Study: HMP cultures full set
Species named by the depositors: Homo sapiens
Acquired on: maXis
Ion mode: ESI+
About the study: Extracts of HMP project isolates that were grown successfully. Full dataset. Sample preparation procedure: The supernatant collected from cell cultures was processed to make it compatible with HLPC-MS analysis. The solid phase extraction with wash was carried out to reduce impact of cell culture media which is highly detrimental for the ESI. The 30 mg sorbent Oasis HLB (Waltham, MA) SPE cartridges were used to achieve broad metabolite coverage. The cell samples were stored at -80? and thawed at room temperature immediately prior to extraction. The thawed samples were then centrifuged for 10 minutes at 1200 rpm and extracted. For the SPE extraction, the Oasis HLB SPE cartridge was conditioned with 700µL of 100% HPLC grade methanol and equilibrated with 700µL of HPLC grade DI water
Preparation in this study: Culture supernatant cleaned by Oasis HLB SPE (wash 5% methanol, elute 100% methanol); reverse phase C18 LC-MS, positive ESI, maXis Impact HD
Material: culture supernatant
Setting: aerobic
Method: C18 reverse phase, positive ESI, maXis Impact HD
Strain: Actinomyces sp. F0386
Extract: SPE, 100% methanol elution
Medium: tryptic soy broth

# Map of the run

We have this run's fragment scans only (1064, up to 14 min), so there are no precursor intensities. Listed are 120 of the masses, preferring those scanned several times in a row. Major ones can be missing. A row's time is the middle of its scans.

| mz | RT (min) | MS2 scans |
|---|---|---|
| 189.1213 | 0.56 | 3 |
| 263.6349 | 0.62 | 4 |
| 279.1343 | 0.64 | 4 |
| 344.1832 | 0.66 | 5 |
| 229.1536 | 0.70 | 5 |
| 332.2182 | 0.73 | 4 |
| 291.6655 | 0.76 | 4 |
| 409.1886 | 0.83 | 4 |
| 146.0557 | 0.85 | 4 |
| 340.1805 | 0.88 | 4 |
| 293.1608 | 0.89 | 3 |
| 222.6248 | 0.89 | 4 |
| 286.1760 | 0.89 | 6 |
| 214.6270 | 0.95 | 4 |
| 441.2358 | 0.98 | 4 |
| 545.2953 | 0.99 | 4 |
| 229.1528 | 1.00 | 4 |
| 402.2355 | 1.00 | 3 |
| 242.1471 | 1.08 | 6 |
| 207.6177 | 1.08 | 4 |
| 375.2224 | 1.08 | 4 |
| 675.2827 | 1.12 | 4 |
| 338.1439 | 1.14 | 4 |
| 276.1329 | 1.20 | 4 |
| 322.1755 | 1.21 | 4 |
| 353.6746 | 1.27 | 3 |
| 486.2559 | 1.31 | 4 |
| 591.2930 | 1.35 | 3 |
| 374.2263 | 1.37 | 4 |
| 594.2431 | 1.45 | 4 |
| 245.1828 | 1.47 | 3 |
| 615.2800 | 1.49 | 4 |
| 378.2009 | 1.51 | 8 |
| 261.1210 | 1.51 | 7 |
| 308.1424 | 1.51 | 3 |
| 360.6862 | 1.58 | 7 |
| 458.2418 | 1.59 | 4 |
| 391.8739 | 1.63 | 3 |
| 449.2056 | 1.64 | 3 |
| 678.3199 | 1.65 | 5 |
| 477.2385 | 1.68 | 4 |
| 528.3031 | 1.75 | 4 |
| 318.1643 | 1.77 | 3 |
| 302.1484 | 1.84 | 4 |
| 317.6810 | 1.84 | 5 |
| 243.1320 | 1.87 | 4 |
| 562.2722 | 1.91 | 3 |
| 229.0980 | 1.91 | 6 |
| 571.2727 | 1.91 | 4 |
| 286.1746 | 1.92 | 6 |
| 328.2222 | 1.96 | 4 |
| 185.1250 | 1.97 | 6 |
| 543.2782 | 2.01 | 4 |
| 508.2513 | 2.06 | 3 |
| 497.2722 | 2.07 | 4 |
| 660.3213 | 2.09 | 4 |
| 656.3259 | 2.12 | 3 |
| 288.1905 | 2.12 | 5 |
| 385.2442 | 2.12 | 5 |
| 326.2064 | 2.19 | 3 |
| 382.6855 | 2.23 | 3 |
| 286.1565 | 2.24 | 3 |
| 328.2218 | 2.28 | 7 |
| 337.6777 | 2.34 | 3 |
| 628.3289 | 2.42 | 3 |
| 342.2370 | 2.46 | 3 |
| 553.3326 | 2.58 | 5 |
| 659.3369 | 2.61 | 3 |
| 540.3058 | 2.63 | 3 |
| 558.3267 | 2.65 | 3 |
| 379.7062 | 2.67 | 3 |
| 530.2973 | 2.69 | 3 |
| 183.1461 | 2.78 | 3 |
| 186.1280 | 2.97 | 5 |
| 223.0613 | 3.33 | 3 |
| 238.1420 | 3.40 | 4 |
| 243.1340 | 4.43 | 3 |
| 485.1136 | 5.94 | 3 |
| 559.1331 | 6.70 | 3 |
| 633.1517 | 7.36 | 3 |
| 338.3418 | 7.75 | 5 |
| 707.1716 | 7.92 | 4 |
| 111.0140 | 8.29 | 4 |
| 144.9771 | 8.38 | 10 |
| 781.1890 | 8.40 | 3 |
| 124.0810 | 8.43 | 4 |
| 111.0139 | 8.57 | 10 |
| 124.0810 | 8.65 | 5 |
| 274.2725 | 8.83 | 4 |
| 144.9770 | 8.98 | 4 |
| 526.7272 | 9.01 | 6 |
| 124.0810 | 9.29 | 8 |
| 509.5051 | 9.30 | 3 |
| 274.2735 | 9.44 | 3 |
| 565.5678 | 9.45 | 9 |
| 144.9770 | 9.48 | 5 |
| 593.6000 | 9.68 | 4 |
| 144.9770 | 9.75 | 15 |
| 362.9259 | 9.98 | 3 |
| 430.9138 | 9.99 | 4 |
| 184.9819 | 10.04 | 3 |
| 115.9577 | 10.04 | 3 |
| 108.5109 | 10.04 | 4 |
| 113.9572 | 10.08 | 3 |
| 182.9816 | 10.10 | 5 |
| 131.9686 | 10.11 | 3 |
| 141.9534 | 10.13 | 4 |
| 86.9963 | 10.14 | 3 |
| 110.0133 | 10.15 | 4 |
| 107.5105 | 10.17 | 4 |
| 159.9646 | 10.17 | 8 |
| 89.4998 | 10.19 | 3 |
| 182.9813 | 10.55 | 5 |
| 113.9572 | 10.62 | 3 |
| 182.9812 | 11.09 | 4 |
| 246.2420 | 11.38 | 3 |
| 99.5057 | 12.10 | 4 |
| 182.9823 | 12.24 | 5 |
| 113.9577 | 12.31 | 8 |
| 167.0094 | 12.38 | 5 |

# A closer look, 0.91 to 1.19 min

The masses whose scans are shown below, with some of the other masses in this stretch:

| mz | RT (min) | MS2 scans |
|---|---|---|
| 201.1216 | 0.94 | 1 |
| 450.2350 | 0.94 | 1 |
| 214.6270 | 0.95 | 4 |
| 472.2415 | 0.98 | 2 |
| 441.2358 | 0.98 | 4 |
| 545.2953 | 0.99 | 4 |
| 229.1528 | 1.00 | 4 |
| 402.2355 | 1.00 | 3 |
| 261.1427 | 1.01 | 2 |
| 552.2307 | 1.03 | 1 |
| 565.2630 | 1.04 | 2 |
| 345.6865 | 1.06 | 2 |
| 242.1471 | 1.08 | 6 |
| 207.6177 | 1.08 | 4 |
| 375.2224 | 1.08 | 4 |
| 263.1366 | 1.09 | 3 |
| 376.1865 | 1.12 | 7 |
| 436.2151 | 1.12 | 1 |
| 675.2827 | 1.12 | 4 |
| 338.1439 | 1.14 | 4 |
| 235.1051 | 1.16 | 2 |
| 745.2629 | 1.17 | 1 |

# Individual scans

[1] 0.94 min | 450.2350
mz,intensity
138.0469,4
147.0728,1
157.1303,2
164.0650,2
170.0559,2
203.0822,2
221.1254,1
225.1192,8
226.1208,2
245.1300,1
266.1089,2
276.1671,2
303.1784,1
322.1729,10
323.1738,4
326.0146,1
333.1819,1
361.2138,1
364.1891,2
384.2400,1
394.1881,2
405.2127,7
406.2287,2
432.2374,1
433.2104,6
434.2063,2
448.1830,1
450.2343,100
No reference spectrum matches. Formula candidates: C24H33N3NaO4+ 0.17. Mass differences fit CH3NO to 405.2127.

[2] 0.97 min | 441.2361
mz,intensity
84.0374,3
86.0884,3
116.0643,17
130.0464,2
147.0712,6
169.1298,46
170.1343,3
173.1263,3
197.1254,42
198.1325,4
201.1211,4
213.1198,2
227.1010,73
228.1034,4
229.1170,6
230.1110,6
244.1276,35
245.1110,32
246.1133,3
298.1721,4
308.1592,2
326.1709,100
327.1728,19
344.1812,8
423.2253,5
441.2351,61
Ion C20H33N4O7+, likely [M+H]+ of C20H32N4O7; structure open. Estimated probability 0.96.
Annotated peaks: 441.2351 = C20H33N4O7+ precursor; 423.2253 = C20H31N4O6+ (loss of H2O); 344.1812 = C15H26N3O6+ (loss of C5H7NO); 326.1709 = C15H24N3O5+; 245.1110 = C10H17N2O5+; 244.1276 = C10H18N3O4+; 229.1170 = C10H17N2O4+; 227.1010 = C10H15N2O4+
Chance of each structure for C20H32N4O7 [M+H]+: CC(C)C(NC(=O)C1CCCN1)C(=O)NC(CCC(=O)O)C(=O)N1CCCC1C(=O)O (in silico) (0.14); none of these (0.86)

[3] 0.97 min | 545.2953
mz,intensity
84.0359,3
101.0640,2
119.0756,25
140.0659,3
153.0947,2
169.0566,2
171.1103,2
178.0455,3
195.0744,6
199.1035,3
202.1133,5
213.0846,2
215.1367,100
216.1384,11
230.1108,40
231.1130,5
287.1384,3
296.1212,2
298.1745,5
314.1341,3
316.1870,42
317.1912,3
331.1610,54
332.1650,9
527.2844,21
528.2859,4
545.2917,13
Ion C23H41N6O9+, likely [M+H]+ of C23H40N6O9; structure open. Estimated probability 0.98.
Annotated peaks: 545.2917 = C23H41N6O9+ precursor; 527.2844 = C23H39N6O8+ (loss of H2O); 331.1610 = C13H23N4O6+; 316.1870 = C14H26N3O5+; 298.1745 = C14H24N3O4+; 230.1108 = C7H14N6O3+•
Chance of each structure for C23H40N6O9 [M+H]+: CC(C)C(NC(=O)C1CCCN1C(=O)C(NC(=O)C(CCC(N)=O)NC(=O)C(N)C(C)O)C(C)O)C(=O)O (in silico) (0.22); none of these (0.78)

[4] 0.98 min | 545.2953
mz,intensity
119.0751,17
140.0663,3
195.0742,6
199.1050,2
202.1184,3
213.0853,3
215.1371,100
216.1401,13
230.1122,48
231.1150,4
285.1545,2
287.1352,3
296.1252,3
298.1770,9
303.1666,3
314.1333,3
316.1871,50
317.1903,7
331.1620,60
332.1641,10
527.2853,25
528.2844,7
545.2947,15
Ion C23H41N6O9+, likely [M+H]+ of C23H40N6O9; structure open. Estimated probability 0.99.
Annotated peaks: 545.2947 = C23H41N6O9+ precursor; 230.1122 = C9H16N3O4+
Chance of each structure for C23H40N6O9 [M+H]+: CC(C)C(NC(=O)C1CCCN1C(=O)C(NC(=O)C(CCC(N)=O)NC(=O)C(N)C(C)O)C(C)O)C(=O)O (in silico) (0.19); none of these (0.81)

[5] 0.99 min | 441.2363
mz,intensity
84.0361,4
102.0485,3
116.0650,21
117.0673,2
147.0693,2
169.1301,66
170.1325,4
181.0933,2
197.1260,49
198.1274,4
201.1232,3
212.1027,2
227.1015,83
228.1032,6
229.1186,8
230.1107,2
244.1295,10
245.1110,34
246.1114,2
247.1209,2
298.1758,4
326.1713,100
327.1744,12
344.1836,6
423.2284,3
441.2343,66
Ion C20H33N4O7+, likely [M+H]+ of C20H32N4O7; structure open. Estimated probability 0.96.
Annotated peaks: 441.2343 = C20H33N4O7+ precursor; 326.1713 = C15H24N3O5+; 245.1110 = C10H17N2O5+; 244.1295 = C10H18N3O4+; 229.1186 = C10H17N2O4+; 227.1015 = C10H15N2O4+
Chance of each structure for C20H32N4O7 [M+H]+: CC(C)C(NC(=O)C1CCCN1)C(=O)NC(CCC(=O)O)C(=O)N1CCCC1C(=O)O (in silico) (0.14); none of these (0.86)

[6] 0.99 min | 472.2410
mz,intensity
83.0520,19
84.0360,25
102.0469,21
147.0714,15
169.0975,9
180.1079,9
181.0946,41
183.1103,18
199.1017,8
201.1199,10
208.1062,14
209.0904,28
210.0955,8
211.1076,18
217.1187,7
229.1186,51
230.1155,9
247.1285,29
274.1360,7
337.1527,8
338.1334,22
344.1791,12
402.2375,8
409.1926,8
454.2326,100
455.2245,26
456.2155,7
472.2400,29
Ion formula probably C20H34N5O8+. The call may need more than this one scan. Estimated probability 0.55.
Annotated peaks: 472.2400 = C20H34N5O8+ precursor; 338.1334 = C15H20N3O6+; 274.1360 = C6H20N5O7+; 247.1285 = C10H19N2O5+; 229.1186 = C10H17N2O4+; 217.1187 = C9H17N2O4+; 211.1076 = C10H15N2O3+; 209.0904 = C10H13N2O3+; 208.1062 = C10H14N3O2+; 199.1017 = C4H15N4O5+; 183.1103 = C7H13N5O+•; 169.0975 = C8H13N2O2+; 102.0469 = C8H6+•

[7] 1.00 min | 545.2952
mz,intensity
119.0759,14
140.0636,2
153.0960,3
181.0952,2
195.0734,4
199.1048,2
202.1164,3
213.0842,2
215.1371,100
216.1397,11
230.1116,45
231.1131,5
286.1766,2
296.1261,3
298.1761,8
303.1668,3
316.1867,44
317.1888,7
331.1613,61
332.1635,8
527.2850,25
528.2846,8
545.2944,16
Ion C23H41N6O9+, likely [M+H]+ of C23H40N6O9; structure open. Estimated probability 0.98.
Annotated peaks: 545.2944 = C23H41N6O9+ precursor; 331.1613 = C13H23N4O6+; 316.1867 = C14H26N3O5+; 298.1761 = C14H24N3O4+
Chance of each structure for C23H40N6O9 [M+H]+: CC(C)C(NC(=O)C1CCCN1C(=O)C(NC(=O)C(CCC(N)=O)NC(=O)C(N)C(C)O)C(C)O)C(=O)O (in silico) (0.22); none of these (0.78)

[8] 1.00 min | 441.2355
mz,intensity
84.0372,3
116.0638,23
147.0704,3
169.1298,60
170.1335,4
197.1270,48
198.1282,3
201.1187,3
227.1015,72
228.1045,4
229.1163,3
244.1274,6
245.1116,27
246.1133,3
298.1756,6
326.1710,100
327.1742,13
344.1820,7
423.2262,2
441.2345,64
Ion C20H33N4O7+, likely [M+H]+ of C20H32N4O7; structure open. Estimated probability 0.99.
Annotated peaks: 441.2345 = C20H33N4O7+ precursor; 344.1820 = C15H26N3O6+ (loss of C5H7NO); 326.1710 = C15H24N3O5+; 298.1756 = C14H24N3O4+; 245.1116 = C10H17N2O5+; 244.1274 = C10H18N3O4+; 227.1015 = C10H15N2O4+; 197.1270 = C10H17N2O2+
Chance of each structure for C20H32N4O7 [M+H]+: CC(C)C(NC(=O)C1CCCN1)C(=O)NC(CCC(=O)O)C(=O)N1CCCC1C(=O)O (in silico) (0.15); none of these (0.85)

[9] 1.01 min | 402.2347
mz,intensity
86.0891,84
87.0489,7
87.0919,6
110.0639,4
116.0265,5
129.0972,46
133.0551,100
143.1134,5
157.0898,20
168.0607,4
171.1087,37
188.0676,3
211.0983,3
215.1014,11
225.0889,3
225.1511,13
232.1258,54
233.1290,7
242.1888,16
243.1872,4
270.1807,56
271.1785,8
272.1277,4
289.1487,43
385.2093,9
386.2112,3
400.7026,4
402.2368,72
Ion C17H32N5O6+, likely [M+H]+ of C17H31N5O6; structure open.

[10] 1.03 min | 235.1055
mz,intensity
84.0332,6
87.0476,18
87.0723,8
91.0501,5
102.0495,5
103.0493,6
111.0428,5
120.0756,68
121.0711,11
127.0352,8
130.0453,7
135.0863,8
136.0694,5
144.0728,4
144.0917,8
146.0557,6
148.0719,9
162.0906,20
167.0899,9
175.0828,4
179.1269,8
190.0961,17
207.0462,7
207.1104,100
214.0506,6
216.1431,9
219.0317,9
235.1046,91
Ion formula probably C10H16N2NaO3+. Estimated probability 0.69.
Annotated peaks: 235.1046 = C10H16N2NaO3+ precursor; 207.1104 = C9H16N2NaO2+ (loss of CO); 162.0906 = C10H12NO+; 148.0719 = C7H11NNaO+ (loss of C3H5NO2); 127.0352 = C4H8NaO3+; 111.0428 = C6H7O2+; 103.0493 = C3H7N2O2+; 91.0501 = C2H7N2O2+

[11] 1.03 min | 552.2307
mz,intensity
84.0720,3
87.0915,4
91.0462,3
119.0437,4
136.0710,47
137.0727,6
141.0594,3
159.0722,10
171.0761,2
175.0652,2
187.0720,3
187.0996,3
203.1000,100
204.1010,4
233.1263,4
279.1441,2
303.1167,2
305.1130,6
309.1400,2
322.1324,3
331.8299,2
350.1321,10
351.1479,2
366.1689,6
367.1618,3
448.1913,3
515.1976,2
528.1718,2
Tentatively CC(NC(=O)C(N)CC(=O)O)C(=O)NC(Cc1ccc(O)cc1)C(=O)N1CCCC1C(=O)NC(CO)C(=O)O or a related isomer (C24H33N5O10, [M+H]+). Estimated probability 0.51. Likely class: Polypeptides.
Annotated peaks: 366.1689 = C22H24NO4+; 305.1130 = C15H17N2O5+; 136.0710 = C3H10N3O3+

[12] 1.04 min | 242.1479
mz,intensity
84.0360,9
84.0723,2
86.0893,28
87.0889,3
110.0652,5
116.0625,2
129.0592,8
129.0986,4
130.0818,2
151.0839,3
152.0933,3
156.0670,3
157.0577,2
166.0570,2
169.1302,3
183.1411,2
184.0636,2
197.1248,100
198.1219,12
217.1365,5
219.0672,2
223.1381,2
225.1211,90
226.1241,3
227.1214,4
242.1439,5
Ion C11H20N3O3+, likely [M+H]+ of C11H19N3O3; structure open. Much of the strong signal is not assigned to this ion.

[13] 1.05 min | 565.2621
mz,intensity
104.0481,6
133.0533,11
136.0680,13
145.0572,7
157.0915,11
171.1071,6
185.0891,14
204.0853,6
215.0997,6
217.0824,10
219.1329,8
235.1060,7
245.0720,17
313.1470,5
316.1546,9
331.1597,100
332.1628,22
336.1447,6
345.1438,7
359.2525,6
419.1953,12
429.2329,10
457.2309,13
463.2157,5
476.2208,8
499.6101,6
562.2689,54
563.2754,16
Ion C25H37N6O9+, likely [M+H]+ of C25H36N6O9; structure open. This scan alone may not settle the call. Estimated probability 0.90.
Annotated peaks: 429.2329 = C19H33N4O7+; 345.1438 = C18H21N2O5+; 336.1447 = C17H22NO6+; 331.1597 = C13H23N4O6+; 316.1546 = C18H22NO4+; 235.1060 = C12H15N2O3+; 204.0853 = C8H14NO5+; 185.0891 = C6H11N5O2+•; 104.0481 = C7H6N+
Chance of each structure for C25H36N6O9 [M+H]+: CC(N)C(=O)NC(Cc1ccc(O)cc1)C(=O)N1CCCC1C(=O)NC(CO)C(=O)NCC(=O)NC(C)C(=O)O (in silico) (0.08); CC(NC(=O)CNC(=O)C(CO)NC(=O)C1CCCN1C(=O)C(C)NC(=O)C(N)Cc1ccc(O)cc1)C(=O)O (in silico) (0.03); none of these (0.89)

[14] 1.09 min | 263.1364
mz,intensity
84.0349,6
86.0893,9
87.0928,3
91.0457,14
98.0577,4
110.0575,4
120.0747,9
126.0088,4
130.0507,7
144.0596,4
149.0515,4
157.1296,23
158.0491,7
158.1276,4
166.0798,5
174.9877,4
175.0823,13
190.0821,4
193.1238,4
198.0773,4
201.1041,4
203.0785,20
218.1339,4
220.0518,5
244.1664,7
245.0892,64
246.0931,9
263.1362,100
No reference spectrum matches. Formula: undetermined. Low-mass fragments fit 158.1276 C7H16N3O+.

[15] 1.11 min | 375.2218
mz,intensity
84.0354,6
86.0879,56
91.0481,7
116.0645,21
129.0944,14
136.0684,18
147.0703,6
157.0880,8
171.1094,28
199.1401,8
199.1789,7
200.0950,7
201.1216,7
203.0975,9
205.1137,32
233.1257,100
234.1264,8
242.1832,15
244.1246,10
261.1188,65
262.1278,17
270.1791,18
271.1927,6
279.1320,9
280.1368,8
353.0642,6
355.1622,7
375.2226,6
Ion C16H31N4O6+, likely [M+H]+ of C16H30N4O6; structure open. Estimated probability 0.86. Likely class: Polypeptides. This scan alone may not settle the call.
Annotated peaks: 375.2226 = C16H31N4O6+ precursor; 279.1320 = C14H19N2O4+; 270.1791 = C13H24N3O3+; 262.1278 = C11H20NO6+; 261.1188 = C9H17N4O5+; 201.1216 = C9H17N2O3+; 199.1789 = C11H23N2O+

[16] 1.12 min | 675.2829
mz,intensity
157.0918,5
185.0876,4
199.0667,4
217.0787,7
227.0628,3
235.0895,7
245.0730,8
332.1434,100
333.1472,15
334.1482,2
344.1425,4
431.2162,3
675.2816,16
Ion formula C27H43N6O14+; adduct and structure open. Estimated probability 0.99.
Annotated peaks: 675.2816 = C27H43N6O14+ precursor; 245.0730 = C4H13N4O8+

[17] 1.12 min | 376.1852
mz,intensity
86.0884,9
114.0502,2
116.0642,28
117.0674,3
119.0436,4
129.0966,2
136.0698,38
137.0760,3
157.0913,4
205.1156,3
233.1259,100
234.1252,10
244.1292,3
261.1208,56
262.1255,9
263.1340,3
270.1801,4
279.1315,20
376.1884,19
Tentatively Pro-Tyr-Pro, O=C(NC(Cc1ccc(O)cc1)C(=O)N1CCCC1C(=O)O)C1CCCN1 or a related isomer (C19H25N3O5, [M+H]+). Estimated probability 0.69.
Annotated peaks: 376.1884 = C19H26N3O5+ precursor; 279.1315 = C14H19N2O4+ (loss of C5H7NO); 261.1208 = C14H17N2O3+; 234.1252 = C14H18O3+•

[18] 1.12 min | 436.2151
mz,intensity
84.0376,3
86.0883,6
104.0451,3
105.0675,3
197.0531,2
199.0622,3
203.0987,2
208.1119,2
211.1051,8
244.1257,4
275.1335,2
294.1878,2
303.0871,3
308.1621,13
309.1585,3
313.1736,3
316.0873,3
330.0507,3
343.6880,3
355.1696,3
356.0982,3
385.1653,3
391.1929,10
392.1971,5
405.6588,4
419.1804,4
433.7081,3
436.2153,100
Ion formula probably C18H31N5NaO6+. This scan alone may not settle the call. Estimated probability 0.77.
Annotated peaks: 436.2153 = C18H31N5NaO6+ precursor; 391.1929 = C17H28N4NaO5+ (loss of CH3NO); 294.1878 = C12H25N5NaO2+; 211.1051 = C8H16N2NaO3+; 208.1119 = C15H14N+; 203.0987 = C6H16N2NaO4+; 197.0531 = C6H10N2NaO4+

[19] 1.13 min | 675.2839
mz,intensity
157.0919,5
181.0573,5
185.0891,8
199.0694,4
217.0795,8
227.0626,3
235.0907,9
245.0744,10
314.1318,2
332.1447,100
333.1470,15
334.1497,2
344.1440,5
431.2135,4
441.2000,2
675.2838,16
Ion C27H43N6O14+, likely [M+H]+ of C27H42N6O14; structure open. Estimated probability 0.98. Likely class: Polypeptides.
Annotated peaks: 675.2838 = C27H43N6O14+ precursor; 235.0907 = C8H15N2O6+

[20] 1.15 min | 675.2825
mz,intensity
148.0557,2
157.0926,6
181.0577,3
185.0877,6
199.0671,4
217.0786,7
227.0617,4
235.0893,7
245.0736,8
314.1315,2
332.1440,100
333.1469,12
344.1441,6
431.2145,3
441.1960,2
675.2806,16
Ion C27H43N6O14+, likely [M+H]+ of C27H42N6O14; structure open. Estimated probability 0.98.

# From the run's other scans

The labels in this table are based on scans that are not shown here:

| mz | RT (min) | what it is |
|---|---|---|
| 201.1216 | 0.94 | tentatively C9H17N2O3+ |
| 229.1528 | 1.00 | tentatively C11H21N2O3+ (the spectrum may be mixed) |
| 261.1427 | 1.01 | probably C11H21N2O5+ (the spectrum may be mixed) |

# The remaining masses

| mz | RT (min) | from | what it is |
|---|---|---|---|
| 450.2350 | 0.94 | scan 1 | unknown |
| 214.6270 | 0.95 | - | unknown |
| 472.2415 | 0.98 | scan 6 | tentatively C20H34N5O8+ |
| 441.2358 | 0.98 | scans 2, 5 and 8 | probably C20H32N4O7 [M+H]+ |
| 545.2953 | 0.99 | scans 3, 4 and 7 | probably C23H40N6O9 [M+H]+ |
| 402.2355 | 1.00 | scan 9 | probably C17H31N5O6 [M+H]+ |
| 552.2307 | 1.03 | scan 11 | tentatively CC(NC(=O)C(N)CC(=O)O)C(=O)NC(Cc1ccc(O)cc1)C(=O)N1CCCC1C(=O)NC(CO)C(=O)O or an isomer, C24H33N5O10 [M+H]+ |
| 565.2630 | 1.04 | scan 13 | probably C25H36N6O9 [M+H]+ |
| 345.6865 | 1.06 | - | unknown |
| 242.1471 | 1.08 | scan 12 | probably C11H19N3O3 [M+H]+ (the spectrum may be mixed) |
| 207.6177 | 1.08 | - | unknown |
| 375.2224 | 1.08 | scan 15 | probably C16H30N4O6 [M+H]+ |
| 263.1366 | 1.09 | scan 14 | unknown |
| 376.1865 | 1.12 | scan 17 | tentatively Pro-Tyr-Pro or an isomer, C19H25N3O5 [M+H]+ |
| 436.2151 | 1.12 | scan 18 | tentatively C18H31N5NaO6+ |
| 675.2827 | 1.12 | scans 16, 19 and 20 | probably C27H42N6O14 [M+H]+ |
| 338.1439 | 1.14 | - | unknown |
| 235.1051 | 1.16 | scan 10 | tentatively C10H16N2NaO3+ |
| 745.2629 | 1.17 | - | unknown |